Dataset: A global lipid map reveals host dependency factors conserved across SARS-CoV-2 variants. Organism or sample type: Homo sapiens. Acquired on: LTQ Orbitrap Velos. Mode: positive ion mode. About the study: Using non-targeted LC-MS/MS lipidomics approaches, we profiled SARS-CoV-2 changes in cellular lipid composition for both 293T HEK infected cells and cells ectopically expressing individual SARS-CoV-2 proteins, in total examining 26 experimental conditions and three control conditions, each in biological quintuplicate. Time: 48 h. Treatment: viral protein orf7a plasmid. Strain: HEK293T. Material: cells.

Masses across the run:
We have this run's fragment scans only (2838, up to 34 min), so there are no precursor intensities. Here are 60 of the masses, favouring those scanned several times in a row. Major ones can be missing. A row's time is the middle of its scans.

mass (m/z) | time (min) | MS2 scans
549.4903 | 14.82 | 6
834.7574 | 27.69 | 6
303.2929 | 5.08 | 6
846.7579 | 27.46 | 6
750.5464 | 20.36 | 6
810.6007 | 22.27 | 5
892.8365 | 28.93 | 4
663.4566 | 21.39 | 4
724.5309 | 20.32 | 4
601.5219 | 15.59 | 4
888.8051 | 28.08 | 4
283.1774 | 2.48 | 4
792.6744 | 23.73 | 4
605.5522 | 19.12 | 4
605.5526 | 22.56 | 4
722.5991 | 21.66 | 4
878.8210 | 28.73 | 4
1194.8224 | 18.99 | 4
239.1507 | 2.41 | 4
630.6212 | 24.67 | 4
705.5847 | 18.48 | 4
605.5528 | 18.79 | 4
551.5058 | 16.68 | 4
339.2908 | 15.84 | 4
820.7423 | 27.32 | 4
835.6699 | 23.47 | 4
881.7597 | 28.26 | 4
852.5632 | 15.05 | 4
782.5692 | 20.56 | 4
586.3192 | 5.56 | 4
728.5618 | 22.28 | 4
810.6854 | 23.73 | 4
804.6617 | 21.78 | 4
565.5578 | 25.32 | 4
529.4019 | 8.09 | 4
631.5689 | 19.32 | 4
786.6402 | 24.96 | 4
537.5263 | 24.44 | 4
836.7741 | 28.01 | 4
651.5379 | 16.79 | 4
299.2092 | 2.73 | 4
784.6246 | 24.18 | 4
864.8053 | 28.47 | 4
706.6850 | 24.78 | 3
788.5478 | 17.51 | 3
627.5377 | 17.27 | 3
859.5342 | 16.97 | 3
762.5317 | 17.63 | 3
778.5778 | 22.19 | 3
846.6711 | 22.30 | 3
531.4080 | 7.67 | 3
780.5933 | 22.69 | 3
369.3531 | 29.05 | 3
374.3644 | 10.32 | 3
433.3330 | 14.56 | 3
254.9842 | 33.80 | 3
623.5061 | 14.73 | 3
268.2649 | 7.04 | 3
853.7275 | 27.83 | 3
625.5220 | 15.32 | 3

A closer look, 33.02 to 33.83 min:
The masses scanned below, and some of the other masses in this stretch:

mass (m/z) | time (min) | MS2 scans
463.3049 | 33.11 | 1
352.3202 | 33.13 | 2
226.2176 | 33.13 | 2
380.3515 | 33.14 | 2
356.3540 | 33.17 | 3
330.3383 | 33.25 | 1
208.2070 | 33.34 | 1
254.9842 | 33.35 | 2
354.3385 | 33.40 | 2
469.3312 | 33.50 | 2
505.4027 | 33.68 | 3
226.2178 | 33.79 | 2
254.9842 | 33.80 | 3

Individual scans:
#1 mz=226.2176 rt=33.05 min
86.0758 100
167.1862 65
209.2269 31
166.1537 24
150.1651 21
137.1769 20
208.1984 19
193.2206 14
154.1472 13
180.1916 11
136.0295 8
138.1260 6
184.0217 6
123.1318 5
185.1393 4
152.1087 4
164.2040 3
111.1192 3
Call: Ion formula probably C14H28NO+. A better scan would help confirm this. Much of the strong signal is not assigned to this ion.

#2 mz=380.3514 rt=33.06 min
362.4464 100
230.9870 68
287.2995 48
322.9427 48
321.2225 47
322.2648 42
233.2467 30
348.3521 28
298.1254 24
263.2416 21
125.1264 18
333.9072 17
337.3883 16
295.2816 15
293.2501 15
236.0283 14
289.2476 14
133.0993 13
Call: Ion formula C22H47NNaO2+; adduct and structure open. This ion alone may not settle the call. Much of the strong signal is not assigned to this ion.

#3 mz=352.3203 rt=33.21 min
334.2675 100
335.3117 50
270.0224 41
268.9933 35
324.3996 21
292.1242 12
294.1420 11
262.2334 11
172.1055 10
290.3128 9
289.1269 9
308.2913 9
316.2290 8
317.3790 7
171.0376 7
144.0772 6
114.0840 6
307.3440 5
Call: Ion formula probably C20H43NNaO2+. This ion alone may not settle the call. Much of the strong signal is not assigned to this ion.

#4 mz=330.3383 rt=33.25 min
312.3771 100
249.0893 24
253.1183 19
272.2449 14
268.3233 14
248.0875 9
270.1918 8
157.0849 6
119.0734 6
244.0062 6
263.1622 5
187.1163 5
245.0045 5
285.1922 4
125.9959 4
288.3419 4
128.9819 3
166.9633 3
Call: Ion formula probably C20H44NO2+. Much of the strong signal is not assigned to this ion.

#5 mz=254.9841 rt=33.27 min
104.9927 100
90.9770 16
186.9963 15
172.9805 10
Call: Reads as salt cluster ion (C5H7O6Na4+). Confidence 0.97.

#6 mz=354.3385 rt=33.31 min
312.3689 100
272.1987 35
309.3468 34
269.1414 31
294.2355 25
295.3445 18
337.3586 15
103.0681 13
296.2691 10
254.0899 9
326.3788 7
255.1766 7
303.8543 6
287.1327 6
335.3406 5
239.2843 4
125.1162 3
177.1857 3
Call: Ion formula probably C22H44NO2+. A better scan would help confirm this. Much of the strong signal is not assigned to this ion.

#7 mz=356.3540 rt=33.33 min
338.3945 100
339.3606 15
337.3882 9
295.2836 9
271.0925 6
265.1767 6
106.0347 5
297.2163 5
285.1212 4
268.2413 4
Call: Ion formula probably C22H46NO2+. Much of the strong signal is not assigned to this ion.

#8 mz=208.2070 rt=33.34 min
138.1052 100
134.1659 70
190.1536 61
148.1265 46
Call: Ion formula probably C14H26N+. Much of the strong signal is not assigned to this ion.

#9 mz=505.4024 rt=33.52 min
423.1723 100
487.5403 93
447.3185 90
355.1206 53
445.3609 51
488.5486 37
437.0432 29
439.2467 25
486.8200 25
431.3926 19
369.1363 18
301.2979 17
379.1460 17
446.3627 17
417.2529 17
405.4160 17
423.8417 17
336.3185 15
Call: Ion formula probably C30H53N2O4+. A better scan would help confirm this. Much of the strong signal is not assigned to this ion.

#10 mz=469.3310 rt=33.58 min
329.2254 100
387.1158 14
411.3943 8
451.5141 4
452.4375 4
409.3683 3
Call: Ion formula probably C28H46NaO4+. A better scan would help confirm this.

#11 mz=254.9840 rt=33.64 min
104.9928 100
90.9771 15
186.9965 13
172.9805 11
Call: Reads as salt cluster ion (C5H7O6Na4+). Confidence 0.97.

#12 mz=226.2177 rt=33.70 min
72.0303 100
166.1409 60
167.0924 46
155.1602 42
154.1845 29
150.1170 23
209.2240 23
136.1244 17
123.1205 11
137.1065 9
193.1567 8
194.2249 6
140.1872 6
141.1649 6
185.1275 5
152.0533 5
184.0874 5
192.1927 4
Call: Ion formula probably C14H28NO+. A better scan would help confirm this. Much of the strong signal is not assigned to this ion.

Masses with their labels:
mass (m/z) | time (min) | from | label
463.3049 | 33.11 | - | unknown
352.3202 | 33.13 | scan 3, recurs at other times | tentatively C20H43NNaO2+ (the spectrum may be mixed) (perhaps background, or a peak's tail)
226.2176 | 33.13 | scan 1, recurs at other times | tentatively C14H28NO+ (the spectrum may be mixed) (perhaps background, or a peak's tail)
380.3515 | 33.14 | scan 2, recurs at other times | probably C22H47NNaO2+ (the spectrum may be mixed) (perhaps background, or a peak's tail)
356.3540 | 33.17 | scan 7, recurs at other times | tentatively C22H46NO2+ (the spectrum may be mixed) (perhaps background, or a peak's tail)
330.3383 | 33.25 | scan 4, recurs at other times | tentatively C20H44NO2+ (the spectrum may be mixed) (perhaps background, or a peak's tail)
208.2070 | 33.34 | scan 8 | tentatively C14H26N+ (the spectrum may be mixed)
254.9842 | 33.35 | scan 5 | probably a salt cluster ion
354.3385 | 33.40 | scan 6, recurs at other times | tentatively C22H44NO2+ (the spectrum may be mixed) (perhaps background, or a peak's tail)
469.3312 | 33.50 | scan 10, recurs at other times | tentatively C28H46NaO4+ (perhaps background, or a peak's tail)
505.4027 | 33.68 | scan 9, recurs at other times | tentatively C30H53N2O4+ (the spectrum may be mixed) (perhaps background, or a peak's tail)
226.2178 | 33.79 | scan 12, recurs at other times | tentatively C14H28NO+ (the spectrum may be mixed) (perhaps background, or a peak's tail)
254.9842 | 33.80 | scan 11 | probably a salt cluster ion